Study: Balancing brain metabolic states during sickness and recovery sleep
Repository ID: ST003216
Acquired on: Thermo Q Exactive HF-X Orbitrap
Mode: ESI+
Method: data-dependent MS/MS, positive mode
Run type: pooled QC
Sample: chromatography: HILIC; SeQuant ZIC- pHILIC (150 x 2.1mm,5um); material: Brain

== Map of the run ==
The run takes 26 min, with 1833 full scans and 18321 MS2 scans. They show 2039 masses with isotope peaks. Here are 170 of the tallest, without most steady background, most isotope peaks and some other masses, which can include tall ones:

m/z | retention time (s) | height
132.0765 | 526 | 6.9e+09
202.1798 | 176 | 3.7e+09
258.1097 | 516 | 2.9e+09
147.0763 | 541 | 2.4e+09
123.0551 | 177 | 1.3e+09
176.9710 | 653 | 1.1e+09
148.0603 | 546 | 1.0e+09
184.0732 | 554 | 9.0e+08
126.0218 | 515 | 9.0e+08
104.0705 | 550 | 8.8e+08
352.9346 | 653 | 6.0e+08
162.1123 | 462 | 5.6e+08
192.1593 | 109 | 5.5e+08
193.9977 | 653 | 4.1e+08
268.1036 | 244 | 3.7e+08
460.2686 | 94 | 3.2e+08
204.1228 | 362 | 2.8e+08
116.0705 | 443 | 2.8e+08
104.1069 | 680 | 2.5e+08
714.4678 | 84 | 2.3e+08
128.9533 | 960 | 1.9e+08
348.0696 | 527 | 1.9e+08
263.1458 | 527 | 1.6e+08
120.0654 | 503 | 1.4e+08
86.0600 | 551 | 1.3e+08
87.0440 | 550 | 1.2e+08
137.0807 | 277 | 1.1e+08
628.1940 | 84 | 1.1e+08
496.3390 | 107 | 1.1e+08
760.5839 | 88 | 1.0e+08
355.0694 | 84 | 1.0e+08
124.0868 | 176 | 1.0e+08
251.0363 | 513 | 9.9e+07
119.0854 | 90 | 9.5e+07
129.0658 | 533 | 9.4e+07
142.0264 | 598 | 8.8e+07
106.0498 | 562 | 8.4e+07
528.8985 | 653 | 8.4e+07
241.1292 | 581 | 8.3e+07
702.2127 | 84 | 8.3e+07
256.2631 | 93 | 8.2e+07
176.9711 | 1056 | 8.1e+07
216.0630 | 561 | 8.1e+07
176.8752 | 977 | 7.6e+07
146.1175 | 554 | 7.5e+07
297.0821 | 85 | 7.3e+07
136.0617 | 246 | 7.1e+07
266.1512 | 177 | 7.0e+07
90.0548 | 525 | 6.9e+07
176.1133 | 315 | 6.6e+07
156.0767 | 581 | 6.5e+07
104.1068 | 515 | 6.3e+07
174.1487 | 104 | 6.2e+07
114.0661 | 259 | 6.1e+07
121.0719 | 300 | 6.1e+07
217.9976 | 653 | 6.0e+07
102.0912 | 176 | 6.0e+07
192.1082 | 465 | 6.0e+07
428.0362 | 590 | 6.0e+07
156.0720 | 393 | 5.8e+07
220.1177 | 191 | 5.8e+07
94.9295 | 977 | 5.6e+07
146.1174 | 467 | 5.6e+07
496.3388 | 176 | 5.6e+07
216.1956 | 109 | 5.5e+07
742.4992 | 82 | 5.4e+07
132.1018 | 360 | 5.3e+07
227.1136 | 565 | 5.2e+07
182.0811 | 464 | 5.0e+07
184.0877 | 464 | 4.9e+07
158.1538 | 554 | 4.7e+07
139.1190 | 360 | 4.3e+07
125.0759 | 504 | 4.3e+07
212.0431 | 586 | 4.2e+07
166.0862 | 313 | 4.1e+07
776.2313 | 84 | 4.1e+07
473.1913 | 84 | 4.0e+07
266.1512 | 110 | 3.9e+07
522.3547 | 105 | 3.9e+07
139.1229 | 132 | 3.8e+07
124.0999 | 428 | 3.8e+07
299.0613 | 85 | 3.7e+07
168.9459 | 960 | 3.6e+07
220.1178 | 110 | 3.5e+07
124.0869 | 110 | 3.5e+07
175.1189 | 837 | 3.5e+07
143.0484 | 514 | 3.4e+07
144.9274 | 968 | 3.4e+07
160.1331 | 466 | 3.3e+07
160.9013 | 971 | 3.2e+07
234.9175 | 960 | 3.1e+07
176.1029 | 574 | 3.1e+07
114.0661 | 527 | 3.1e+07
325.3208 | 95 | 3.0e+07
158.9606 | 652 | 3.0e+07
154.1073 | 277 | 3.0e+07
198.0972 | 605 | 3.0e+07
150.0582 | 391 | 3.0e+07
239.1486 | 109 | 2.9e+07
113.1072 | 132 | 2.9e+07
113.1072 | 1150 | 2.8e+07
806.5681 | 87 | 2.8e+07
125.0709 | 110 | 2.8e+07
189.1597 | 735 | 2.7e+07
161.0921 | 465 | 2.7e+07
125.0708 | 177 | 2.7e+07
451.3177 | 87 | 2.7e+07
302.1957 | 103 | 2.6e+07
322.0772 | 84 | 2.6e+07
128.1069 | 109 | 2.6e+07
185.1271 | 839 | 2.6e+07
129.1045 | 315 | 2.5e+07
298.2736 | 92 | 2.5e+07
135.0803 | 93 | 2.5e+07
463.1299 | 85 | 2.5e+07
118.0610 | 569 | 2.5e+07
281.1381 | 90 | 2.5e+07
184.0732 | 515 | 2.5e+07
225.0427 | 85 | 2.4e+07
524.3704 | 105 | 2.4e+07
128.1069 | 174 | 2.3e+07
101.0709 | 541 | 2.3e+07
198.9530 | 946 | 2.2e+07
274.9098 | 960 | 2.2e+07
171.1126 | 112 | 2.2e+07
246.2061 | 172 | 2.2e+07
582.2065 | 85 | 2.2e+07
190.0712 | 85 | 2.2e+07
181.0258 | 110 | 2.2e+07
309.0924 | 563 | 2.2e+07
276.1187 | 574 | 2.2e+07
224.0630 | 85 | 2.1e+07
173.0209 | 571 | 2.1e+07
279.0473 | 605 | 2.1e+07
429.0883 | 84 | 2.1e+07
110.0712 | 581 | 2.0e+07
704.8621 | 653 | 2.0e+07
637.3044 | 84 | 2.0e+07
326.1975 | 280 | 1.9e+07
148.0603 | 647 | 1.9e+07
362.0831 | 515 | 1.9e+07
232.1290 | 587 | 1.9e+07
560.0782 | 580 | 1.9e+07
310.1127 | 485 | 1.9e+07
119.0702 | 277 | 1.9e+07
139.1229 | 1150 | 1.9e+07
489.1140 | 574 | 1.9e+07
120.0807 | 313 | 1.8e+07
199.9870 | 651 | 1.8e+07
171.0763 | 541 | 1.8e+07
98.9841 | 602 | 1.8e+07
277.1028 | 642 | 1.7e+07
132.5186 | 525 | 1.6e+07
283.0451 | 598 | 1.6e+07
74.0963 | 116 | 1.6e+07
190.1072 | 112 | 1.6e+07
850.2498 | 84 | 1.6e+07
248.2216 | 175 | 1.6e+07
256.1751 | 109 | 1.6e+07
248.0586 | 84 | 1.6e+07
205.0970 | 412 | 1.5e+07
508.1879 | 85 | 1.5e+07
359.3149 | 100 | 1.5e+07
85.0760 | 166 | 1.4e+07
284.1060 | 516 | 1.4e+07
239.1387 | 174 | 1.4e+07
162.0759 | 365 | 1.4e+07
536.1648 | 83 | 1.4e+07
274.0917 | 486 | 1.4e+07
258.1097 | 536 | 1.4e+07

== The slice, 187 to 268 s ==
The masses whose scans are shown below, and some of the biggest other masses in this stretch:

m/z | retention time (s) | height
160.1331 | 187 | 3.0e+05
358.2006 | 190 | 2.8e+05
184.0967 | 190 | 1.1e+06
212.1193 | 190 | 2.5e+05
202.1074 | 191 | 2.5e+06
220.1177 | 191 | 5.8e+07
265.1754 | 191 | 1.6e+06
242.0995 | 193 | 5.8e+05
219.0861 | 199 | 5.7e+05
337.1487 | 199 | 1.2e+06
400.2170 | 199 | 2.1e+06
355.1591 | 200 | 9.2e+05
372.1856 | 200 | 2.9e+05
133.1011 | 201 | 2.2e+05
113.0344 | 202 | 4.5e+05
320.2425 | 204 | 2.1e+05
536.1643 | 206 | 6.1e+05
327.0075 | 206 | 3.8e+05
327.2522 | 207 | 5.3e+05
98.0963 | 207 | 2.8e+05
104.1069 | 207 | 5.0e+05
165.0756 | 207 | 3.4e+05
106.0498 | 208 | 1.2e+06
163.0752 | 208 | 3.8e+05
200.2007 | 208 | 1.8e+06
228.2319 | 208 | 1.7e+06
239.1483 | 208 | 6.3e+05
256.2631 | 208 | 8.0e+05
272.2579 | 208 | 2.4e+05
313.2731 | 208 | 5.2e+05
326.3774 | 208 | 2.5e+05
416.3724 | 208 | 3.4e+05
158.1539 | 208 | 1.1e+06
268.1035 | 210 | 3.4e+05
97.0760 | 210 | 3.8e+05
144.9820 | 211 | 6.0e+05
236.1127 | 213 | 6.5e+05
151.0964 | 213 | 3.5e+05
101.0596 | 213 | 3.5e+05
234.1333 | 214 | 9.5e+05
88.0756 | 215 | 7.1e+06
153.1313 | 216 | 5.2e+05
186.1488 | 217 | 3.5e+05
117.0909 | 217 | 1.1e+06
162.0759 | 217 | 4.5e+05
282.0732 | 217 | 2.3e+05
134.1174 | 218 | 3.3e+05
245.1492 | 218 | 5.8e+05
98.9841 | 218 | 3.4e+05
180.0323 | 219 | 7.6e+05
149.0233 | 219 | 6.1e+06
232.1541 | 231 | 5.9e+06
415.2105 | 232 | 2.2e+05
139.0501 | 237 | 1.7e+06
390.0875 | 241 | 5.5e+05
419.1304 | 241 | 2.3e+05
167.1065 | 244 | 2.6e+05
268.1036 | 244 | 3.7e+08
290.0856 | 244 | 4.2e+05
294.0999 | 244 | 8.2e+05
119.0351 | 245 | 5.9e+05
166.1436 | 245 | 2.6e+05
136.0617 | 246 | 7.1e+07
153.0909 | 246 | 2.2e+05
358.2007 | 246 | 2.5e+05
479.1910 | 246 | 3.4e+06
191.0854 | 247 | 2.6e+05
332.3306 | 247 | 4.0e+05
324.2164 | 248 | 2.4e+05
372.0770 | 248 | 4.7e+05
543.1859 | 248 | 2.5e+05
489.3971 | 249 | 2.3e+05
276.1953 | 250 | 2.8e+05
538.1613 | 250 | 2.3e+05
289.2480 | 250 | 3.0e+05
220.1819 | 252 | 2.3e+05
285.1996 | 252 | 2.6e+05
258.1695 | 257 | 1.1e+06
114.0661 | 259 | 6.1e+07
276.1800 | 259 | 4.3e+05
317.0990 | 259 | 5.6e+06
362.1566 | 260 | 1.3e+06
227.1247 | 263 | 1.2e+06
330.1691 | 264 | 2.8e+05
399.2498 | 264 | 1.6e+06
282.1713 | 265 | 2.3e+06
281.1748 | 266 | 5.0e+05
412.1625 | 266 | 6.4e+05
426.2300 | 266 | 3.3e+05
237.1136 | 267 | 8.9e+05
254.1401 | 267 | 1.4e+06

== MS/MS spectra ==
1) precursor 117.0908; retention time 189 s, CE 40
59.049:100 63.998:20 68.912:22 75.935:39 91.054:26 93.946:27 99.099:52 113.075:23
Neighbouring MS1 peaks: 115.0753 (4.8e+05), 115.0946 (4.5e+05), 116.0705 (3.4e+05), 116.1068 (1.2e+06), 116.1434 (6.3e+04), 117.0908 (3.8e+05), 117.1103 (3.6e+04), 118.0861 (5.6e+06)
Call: Composition C6H13O2+; not identified further.

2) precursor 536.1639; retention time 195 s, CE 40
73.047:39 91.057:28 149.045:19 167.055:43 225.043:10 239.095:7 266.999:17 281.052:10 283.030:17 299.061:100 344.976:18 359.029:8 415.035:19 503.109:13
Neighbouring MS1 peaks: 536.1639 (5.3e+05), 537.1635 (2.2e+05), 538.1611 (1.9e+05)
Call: Reads as siloxane background ion.

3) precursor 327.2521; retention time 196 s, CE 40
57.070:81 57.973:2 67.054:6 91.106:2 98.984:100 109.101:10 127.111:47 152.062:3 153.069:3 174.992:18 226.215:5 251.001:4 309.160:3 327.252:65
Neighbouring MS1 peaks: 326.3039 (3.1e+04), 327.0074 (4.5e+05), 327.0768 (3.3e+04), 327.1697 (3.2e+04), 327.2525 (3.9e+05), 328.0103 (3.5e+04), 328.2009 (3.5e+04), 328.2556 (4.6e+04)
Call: Composition C19H35O4+; not identified further. Possibly formed in the source. The spectrum may be mixed.
Peak formulas, by exact mass:
- 57.070 = C4H9+
- 67.054 = C5H7+
- 109.101 = C8H13+
- 127.111 = C8H15O+
- 327.252 = C19H35O4+ (precursor)

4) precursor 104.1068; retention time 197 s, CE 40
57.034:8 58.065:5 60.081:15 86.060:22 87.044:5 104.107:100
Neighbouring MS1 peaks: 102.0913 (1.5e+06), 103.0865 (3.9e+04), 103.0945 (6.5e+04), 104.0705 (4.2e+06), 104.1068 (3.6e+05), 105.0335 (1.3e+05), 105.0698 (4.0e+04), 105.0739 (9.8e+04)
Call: Composition C5H14NO+; not identified further. Class: Organonitrogen compounds. Possibly formed in the source. The spectrum may be mixed.
Peak formulas, by exact mass:
- 57.034 = C3H5O+
- 58.065 = C3H8N+ (loss of C2H6O)
- 60.081 = C3H10N+ (loss of C2H4O)
- 104.107 = C5H14NO+ (precursor)

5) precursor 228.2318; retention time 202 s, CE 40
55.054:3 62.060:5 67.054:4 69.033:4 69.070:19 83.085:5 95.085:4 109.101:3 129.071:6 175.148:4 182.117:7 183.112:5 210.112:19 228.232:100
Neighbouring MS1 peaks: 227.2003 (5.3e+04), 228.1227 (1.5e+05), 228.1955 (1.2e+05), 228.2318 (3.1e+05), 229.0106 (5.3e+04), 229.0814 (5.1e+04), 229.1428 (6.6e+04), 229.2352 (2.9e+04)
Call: Tentative composition C14H30NO+.
Peak formulas, by exact mass:
- 55.054 = C4H7+
- 62.060 = C2H8NO+
- 67.054 = C5H7+
- 69.033 = C4H5O+
- 69.070 = C5H9+
- 83.085 = C6H11+
- 95.085 = C7H11+
- 109.101 = C8H13+
- 228.232 = C14H30NO+ (precursor)

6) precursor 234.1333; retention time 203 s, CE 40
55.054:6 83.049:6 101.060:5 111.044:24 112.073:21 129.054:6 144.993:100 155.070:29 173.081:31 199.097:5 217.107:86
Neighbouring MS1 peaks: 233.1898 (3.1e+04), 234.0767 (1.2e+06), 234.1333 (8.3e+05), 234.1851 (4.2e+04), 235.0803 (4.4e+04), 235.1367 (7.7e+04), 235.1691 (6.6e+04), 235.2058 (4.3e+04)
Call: Composition C10H20NO5+; not identified further. The spectrum may be mixed.
Peak formulas, by exact mass:
- 55.054 = C4H7+
- 83.049 = C5H7O+
- 101.060 = C5H9O2+
- 111.044 = C6H7O2+
- 129.054 = C6H9O3+
- 155.070 = C8H11O3+
- 173.081 = C8H13O4+ (loss of C2H7NO)
- 217.107 = C10H17O5+ (loss of NH3)

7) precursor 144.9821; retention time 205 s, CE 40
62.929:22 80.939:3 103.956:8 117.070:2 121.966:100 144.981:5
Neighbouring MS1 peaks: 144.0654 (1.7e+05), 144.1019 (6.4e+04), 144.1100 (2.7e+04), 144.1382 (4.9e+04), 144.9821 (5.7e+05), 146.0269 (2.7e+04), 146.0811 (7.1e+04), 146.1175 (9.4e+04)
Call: Reads as inorganic or metal-containing ion.

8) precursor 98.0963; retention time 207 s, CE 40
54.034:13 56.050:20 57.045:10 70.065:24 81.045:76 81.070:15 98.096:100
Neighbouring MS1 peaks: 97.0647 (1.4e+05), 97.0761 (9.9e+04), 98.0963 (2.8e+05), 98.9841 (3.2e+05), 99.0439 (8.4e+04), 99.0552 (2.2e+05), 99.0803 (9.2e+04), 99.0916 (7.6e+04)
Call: Ion C6H12N+, likely [M+H]+ of C6H11N; structure open.

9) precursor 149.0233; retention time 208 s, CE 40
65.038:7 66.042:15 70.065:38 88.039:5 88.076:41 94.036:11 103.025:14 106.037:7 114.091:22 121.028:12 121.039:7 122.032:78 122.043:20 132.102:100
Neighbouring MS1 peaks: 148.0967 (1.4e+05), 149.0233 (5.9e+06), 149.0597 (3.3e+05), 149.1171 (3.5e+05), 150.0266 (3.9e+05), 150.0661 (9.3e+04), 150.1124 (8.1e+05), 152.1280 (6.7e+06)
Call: Precursor loses CO to 121.028. By mass alone: 88.039 C3H6NO2+, 70.065 C4H8N+. Possible markers: 70.065 (proline immonium).

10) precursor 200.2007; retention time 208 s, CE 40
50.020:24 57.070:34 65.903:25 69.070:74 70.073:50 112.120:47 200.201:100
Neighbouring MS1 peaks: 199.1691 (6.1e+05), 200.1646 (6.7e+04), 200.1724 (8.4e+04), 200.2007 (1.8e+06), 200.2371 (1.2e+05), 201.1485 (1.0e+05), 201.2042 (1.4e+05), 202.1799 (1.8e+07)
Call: Tentative composition C12H26NO+. The call may need more than this one scan.

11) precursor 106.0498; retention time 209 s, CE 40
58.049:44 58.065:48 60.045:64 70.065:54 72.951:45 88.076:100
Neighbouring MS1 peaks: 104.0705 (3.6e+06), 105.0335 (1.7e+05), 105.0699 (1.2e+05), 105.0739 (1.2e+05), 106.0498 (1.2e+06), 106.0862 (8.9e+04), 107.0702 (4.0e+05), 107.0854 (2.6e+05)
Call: Composition C3H8NO3+; not identified further.

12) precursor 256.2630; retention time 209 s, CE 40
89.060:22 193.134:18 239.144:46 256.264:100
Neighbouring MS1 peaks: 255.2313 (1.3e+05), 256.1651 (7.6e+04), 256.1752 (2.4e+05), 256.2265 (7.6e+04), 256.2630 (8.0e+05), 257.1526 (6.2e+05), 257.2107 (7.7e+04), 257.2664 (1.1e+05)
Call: Tentative composition C16H34NO+. Possibly formed in the source.

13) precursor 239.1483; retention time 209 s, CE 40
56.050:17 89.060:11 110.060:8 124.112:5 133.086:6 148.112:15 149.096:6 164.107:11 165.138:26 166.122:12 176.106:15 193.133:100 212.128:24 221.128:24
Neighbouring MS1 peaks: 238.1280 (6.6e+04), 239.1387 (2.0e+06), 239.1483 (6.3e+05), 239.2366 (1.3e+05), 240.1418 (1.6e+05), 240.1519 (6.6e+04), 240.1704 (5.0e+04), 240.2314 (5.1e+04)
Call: By mass alone: 166.122 C10H16NO+, 165.138 C10H17N2+, 164.107 C10H14NO+, 149.096 C10H13O+, 133.086 C6H13O3+, 124.112 C8H14N+, 110.060 C6H8NO+, 89.060 C4H9O2+, 56.050 C3H6N+. The spectrum may be mixed.

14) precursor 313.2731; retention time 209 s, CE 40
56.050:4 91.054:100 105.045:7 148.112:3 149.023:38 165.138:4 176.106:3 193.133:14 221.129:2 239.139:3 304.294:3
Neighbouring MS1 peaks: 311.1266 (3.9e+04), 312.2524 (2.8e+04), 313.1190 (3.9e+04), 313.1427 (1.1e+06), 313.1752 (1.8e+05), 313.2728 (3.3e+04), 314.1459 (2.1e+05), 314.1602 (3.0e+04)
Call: By mass alone: 105.045 C6H5N2+, 91.054 C7H7+. Possible markers: 91.054 (benzyl or tropylium). The spectrum may be mixed.

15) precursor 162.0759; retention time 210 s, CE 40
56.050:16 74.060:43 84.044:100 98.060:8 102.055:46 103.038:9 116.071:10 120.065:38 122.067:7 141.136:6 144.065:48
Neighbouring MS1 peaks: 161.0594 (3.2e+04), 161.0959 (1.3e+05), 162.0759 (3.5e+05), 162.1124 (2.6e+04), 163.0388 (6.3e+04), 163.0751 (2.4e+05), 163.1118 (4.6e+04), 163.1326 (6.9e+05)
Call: Ion C6H12NO4+, likely [M+H]+ of C6H11NO4; structure open. Class: Carboxylic acids and derivatives.
Peak formulas, by exact mass:
- 56.050 = C3H6N+
- 74.060 = C3H8NO+ (loss of C3H4O3)
- 84.044 = C4H6NO+ (loss of C2H6O3)
- 98.060 = C5H8NO+ (loss of CH2O2 + H2O)
- 102.055 = C4H8NO2+ (loss of C2H4O2)
- 103.038 = C4H7O3+ (loss of C2H5NO)
- 116.071 = C5H10NO2+ (loss of CH2O2)
- 120.065 = C4H10NO3+ (loss of C2H2O)
- 144.065 = C6H10NO3+ (loss of H2O)
Ranked candidates for C6H11NO4 [M+H]+:
- N-acetyl-threonine, CC(=O)NC(C(=O)O)C(C)O (0.34)
- something else (0.66)

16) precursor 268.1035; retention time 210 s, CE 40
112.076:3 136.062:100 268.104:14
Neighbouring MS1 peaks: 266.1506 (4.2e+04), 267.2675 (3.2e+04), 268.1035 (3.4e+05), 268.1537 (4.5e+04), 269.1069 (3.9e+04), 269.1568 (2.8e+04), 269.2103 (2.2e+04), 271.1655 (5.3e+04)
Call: Composition C10H14N5O4+; not identified further.
Peak formulas, by exact mass:
- 136.062 = C5H6N5+
- 268.104 = C10H14N5O4+ (precursor)
Ranked candidates for C10H13N5O4 [M+H]+:
- 2-(hydroxymethyl)-5-(2-imino-1H-purin-9-yl)oxolane-3,4-diol, N=c1nc2c(c[nH]1)ncn2C1OC(CO)C(O)C1O (0.11)
- Adenosine, Nc1ncnc2c1ncn2C1OC(CO)C(O)C1O (0.06)
- 2-(6-aminopurin-9-yl)-5-methoxyoxolane-3,4-diol, COC1OC(n2cnc3c(N)ncnc32)C(O)C1O (0.05)
- something else (0.78)

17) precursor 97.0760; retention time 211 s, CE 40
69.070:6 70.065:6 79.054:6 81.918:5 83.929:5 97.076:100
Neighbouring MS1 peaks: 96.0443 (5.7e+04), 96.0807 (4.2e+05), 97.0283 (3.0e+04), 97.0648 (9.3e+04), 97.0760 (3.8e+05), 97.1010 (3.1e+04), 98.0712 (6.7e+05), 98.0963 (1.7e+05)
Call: Composition C5H9N2+; not identified further.

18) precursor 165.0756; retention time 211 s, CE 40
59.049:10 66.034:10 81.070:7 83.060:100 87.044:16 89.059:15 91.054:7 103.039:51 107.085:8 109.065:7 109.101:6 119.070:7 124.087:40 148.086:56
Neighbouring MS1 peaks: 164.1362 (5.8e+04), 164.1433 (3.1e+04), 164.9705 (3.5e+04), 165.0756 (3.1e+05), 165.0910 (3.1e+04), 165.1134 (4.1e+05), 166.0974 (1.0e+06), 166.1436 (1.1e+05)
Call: Ion C6H13O5+, likely [M+H]+ of C6H12O5; structure open. The spectrum may be mixed.

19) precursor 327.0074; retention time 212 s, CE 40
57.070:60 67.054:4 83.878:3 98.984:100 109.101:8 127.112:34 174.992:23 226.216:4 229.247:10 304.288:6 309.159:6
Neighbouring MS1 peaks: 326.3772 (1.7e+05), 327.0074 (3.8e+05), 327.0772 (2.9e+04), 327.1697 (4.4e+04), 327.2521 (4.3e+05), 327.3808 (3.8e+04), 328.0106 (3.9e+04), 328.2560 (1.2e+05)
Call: Tentative composition C9H19Cl3O4P+. The spectrum may be mixed.
Peak formulas, by exact mass:
- 57.070 = C4H9+
- 109.101 = C8H13+
- 127.112 = C8H15O+

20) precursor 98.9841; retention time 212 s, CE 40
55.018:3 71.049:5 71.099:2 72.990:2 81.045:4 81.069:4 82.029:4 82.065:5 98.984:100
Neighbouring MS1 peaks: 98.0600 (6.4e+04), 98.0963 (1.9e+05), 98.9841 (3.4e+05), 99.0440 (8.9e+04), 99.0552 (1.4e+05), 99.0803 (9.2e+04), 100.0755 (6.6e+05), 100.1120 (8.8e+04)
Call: Tentative composition C2H4KO2+. Possibly formed in the source. The spectrum may be mixed.

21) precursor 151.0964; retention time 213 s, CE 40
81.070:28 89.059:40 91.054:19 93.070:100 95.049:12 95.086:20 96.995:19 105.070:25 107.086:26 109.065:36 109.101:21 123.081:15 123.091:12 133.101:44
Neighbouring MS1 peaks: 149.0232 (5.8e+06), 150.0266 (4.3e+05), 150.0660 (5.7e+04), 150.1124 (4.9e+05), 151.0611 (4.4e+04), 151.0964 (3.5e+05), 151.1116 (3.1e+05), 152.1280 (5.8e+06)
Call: Ion C6H15O4+, likely [M+H]+ of C6H14O4; structure open. Much of the strong signal is not assigned to this ion. The spectrum may be mixed.

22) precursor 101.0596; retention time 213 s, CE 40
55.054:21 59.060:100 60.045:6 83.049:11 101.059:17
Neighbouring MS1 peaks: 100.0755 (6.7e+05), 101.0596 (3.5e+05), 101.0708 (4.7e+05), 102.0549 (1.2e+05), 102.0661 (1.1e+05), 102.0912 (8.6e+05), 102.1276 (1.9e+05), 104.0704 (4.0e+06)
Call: Composition C5H9O2+; not identified further. A better scan would help confirm this. Much of the strong signal is not assigned to this ion. The spectrum may be mixed.

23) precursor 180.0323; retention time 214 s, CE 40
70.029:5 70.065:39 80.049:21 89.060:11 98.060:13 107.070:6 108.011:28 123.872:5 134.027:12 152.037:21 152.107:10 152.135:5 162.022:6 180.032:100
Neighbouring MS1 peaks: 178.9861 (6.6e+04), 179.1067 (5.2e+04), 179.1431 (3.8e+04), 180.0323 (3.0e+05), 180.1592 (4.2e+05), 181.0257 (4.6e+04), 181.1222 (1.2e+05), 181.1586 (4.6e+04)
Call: Composition C5H10NO4S+; not identified further.
Peak formulas, by exact mass:
- 70.029 = C3H4NO+
- 70.065 = C4H8N+
- 80.049 = C5H6N+
- 89.060 = C4H9O2+ (loss of CHNO2S)
- 98.060 = C5H8NO+ (loss of H2O3S)
- 108.011 = C2H6NO2S+ (loss of C3H4O2)
- 134.027 = C4H8NO2S+ (loss of CH2O2)
- 152.037 = C4H10NO3S+ (loss of CO)
- 162.022 = C5H8NO3S+ (loss of H2O)
- 180.032 = C5H10NO4S+ (precursor)

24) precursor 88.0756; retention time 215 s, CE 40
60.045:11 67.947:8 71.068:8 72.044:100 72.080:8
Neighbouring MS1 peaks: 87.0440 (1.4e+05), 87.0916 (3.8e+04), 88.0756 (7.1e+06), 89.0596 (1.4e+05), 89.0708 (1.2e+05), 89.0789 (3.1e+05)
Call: Composition C4H10NO+; not identified further. Possibly formed in the source.
Peak formulas, by exact mass:
- 60.045 = C2H6NO+ (loss of C2H4)
- 72.044 = C3H6NO+ (loss of CH4)

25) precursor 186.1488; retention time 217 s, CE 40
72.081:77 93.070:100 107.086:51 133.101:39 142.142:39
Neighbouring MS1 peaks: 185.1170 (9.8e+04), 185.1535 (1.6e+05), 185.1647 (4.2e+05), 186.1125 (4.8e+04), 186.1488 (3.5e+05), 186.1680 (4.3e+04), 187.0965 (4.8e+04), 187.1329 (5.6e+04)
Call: Tentative composition C10H20NO2+.
Peak formulas, by exact mass:
- 72.081 = C4H10N+
- 93.070 = C7H9+
- 107.086 = C8H11+
- 133.101 = C10H13+ (loss of 2 H2O + NH3)

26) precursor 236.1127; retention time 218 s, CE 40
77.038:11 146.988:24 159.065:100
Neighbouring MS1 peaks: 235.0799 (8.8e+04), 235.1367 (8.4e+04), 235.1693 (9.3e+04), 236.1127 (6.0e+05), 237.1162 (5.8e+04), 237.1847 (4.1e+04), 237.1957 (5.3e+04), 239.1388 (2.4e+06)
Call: [M+NH4]+ of C9H14O6; a weak lead is triacetin, CC(=O)OCC(COC(C)=O)OC(C)=O or something close to it.
Peak formulas, by exact mass:
- 77.038 = C6H5+
- 159.065 = C7H11O4+ (loss of C2H7NO2)
Ranked candidates for C9H14O6 [M+NH4]+:
- triacetin, CC(=O)OCC(COC(C)=O)OC(C)=O (0.48)
- something else (0.52)

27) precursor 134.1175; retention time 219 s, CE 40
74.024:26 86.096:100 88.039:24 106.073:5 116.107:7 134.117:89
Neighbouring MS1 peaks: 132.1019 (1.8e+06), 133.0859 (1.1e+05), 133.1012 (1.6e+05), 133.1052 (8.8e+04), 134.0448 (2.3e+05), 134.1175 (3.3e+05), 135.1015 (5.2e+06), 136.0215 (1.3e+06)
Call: Composition C6H16NO2+; not identified further. Class: Organonitrogen compounds.
Peak formulas, by exact mass:
- 86.096 = C5H12N+ (loss of CH4O2)
- 116.107 = C6H14NO+ (loss of H2O)
- 134.117 = C6H16NO2+ (precursor)

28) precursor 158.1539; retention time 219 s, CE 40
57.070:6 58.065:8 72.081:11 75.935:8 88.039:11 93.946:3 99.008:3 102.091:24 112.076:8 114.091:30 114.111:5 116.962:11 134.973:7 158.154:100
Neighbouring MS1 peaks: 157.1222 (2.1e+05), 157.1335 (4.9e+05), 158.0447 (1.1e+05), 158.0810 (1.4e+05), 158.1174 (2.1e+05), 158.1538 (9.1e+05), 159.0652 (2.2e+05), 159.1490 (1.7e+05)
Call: Ion C9H20NO+, likely [M+H]+ of C9H19NO; structure open.
Peak formulas, by exact mass:
- 57.070 = C4H9+
- 58.065 = C3H8N+
- 72.081 = C4H10N+ (loss of C5H10O)
- 102.091 = C5H12NO+ (loss of C4H8)
- 114.091 = C6H12NO+ (loss of C3H8)
- 158.154 = C9H20NO+ (precursor)

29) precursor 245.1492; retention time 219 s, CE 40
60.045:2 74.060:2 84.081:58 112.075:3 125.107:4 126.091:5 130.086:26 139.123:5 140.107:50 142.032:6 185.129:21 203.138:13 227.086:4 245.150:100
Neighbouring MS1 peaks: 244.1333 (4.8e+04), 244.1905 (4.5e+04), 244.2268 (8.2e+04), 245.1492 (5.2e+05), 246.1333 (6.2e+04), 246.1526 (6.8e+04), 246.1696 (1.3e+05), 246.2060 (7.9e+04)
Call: Level 3: related to the [M+H]+ ion of a known compound, CCCNCCCCC(NC(C)=O)C(=O)O, with +O -H2 (+13.9793 Da). So [M+H]+ of C11H20N2O4. Probably CH2 oxidized to a carbonyl; the site is not known. The link is tentative.
Peak formulas, by exact mass:
- 84.081 = C5H10N+
- 126.091 = C7H12NO+
- 130.086 = C6H12NO2+
- 140.107 = C8H14NO+
- 185.129 = C9H17N2O2+ (loss of C2H4O2)
- 203.138 = C9H19N2O3+ (loss of C2H2O)
- 245.150 = C11H21N2O4+ (precursor)

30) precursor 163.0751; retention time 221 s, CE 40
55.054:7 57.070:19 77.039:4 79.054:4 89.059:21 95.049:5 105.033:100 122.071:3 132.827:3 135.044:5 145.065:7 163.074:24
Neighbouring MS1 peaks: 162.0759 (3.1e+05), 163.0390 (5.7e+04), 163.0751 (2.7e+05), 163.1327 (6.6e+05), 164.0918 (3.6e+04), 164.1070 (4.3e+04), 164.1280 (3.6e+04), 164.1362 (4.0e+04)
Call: Composition C10H11O2+; not identified further.
Peak formulas, by exact mass:
- 55.054 = C4H7+
- 77.039 = C6H5+ (loss of C4H6O2)
- 95.049 = C6H7O+ (loss of C4H4O)
- 105.033 = C7H5O+ (loss of C3H6O)
- 135.044 = C8H7O2+ (loss of C2H4)
- 145.065 = C10H9O+ (loss of H2O)
- 163.074 = C10H11O2+ (precursor)
Ranked candidates for C10H10O2 [M+H]+:
- Benzoylacetone, CC(=O)CC(=O)c1ccccc1 (0.19)
- something else (0.81)

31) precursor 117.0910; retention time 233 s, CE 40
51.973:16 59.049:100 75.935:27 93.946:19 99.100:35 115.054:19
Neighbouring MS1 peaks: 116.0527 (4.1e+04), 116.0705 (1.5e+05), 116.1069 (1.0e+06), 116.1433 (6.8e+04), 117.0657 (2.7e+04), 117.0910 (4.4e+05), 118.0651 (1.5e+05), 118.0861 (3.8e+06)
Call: Composition C6H13O2+; not identified further.

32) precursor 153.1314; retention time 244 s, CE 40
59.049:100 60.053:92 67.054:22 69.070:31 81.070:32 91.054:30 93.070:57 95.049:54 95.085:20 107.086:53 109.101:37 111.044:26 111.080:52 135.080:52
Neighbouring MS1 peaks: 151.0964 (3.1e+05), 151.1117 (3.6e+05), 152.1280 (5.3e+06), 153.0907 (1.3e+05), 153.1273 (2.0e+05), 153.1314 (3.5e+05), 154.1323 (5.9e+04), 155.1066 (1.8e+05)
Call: Composition C6H18NO3+; not identified further. What was isolated is the M+1 isotope of that ion.

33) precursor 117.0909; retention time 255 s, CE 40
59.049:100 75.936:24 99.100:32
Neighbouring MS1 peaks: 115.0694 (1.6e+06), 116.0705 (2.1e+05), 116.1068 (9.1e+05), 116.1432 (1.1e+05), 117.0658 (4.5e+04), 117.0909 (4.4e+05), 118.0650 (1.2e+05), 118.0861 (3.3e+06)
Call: Composition C6H13O2+; not identified further.
Peak formulas, by exact mass:
- 59.049 = C3H7O+ (loss of C3H6O)

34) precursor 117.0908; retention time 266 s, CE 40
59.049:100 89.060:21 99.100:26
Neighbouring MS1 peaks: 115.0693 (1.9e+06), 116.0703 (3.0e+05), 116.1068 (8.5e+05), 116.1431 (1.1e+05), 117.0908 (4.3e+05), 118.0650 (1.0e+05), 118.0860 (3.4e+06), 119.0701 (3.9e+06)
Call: Composition C6H13O2+; not identified further.
Peak formulas, by exact mass:
- 59.049 = C3H7O+ (loss of C3H6O)
- 89.060 = C4H9O2+ (loss of C2H4)

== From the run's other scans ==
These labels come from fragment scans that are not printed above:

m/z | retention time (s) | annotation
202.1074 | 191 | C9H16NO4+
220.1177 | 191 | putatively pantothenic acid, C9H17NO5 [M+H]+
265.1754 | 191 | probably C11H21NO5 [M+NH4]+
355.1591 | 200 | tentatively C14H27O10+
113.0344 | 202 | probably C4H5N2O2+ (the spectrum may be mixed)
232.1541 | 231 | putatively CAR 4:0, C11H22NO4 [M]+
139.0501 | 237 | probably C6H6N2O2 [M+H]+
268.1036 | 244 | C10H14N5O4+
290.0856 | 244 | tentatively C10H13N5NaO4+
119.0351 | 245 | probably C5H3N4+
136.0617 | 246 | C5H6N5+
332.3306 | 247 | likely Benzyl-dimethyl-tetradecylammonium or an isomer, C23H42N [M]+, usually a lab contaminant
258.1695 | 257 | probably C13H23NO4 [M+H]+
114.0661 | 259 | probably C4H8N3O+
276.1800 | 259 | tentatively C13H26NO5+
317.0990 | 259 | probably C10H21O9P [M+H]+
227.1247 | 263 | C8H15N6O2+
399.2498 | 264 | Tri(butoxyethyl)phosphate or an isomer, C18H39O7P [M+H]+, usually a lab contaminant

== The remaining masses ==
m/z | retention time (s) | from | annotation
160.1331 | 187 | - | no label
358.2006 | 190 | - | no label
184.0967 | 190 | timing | probably [M+H-2H2O]+ of the molecule that gives 220.1177 (putatively pantothenic acid)
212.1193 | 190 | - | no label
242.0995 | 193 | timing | probably [M+Na]+ of the molecule that gives 220.1177 (putatively pantothenic acid)
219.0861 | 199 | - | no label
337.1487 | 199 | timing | probably [M+H-H2O]+ of the molecule that gives 355.1591 (tentatively C14H26O10)
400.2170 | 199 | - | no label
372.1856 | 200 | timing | probably [M+NH4]+ of the molecule that gives 355.1591 (tentatively C14H26O10)
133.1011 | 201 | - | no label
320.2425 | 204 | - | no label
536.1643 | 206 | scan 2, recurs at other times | probably a siloxane background ion (perhaps background, or a peak's tail)
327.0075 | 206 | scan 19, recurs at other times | tentatively C9H19Cl3O4P+ (the spectrum may be mixed) (perhaps background, or a peak's tail)
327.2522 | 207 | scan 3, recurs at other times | probably C19H35O4+ (the spectrum may be mixed) (perhaps background, or a peak's tail)
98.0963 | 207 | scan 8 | probably C6H11N [M+H]+
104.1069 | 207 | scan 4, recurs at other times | C5H14NO+ (the spectrum may be mixed) (perhaps background, or a peak's tail)
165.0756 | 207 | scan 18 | probably C6H12O5 [M+H]+ (the spectrum may be mixed)
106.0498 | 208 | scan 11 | probably C3H8NO3+
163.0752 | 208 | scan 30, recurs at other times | C10H11O2+ (perhaps background, or a peak's tail)
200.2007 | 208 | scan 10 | tentatively C12H26NO+
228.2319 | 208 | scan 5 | tentatively C14H30NO+
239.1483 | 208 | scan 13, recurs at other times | no label (perhaps background, or a peak's tail)
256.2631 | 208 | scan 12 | tentatively C16H34NO+
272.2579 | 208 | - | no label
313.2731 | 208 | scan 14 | no label
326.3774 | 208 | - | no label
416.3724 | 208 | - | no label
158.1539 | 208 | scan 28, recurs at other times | probably C9H19NO [M+H]+ (perhaps background, or a peak's tail)
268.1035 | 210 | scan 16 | C10H14N5O4+
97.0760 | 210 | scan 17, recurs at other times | probably C5H9N2+ (perhaps background, or a peak's tail)
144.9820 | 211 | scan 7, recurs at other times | probably an inorganic or metal-containing ion (perhaps background, or a peak's tail)
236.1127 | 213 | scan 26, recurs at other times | tentatively triacetin or an isomer, C9H14O6 [M+NH4]+ (perhaps background, or a peak's tail)
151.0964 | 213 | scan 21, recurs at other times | probably C6H14O4 [M+H]+ (the spectrum may be mixed) (perhaps background, or a peak's tail)
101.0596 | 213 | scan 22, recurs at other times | probably C5H9O2+ (the spectrum may be mixed) (perhaps background, or a peak's tail)
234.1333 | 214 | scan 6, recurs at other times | C10H20NO5+ (the spectrum may be mixed) (perhaps background, or a peak's tail)
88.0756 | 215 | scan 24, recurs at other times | C4H10NO+ (perhaps background, or a peak's tail)
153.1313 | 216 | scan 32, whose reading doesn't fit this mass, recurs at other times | no label (perhaps background, or a peak's tail)
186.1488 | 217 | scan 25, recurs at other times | tentatively C10H20NO2+ (perhaps background, or a peak's tail)
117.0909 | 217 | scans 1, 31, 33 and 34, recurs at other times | probably C6H13O2+ (perhaps background, or a peak's tail)
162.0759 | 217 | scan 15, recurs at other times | probably C6H11NO4 [M+H]+ (perhaps background, or a peak's tail)
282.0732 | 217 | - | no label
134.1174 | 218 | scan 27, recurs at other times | C6H16NO2+ (perhaps background, or a peak's tail)
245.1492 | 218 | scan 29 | probably C11H20N2O4 [M+H]+
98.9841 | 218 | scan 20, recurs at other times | tentatively C2H4KO2+ (the spectrum may be mixed) (perhaps background, or a peak's tail)
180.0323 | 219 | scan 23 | C5H10NO4S+
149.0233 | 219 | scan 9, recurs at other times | no label (perhaps background, or a peak's tail)
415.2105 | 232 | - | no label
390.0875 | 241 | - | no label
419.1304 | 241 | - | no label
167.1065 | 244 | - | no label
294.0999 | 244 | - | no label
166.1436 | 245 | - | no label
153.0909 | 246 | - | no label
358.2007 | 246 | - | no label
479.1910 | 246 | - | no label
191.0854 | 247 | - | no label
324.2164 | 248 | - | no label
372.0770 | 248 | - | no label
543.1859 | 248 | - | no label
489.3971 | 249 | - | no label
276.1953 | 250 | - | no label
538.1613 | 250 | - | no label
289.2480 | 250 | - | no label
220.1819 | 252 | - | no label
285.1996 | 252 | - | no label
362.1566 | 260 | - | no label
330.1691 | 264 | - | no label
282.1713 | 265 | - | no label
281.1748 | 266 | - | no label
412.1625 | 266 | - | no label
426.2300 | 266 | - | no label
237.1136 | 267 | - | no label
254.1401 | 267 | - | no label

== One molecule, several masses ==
- At 191 s, 3 masses probably come from one molecule, putatively pantothenic acid (C9H17NO5): 220.1177 [M+H]+, 242.0995 [M+Na]+ and 184.0967 [M+H-2H2O]+.
- At 200 s, 3 masses probably come from one molecule, C14H26O10: 355.1591 [M+H]+, 372.1856 [M+NH4]+ and 337.1487 [M+H-H2O]+.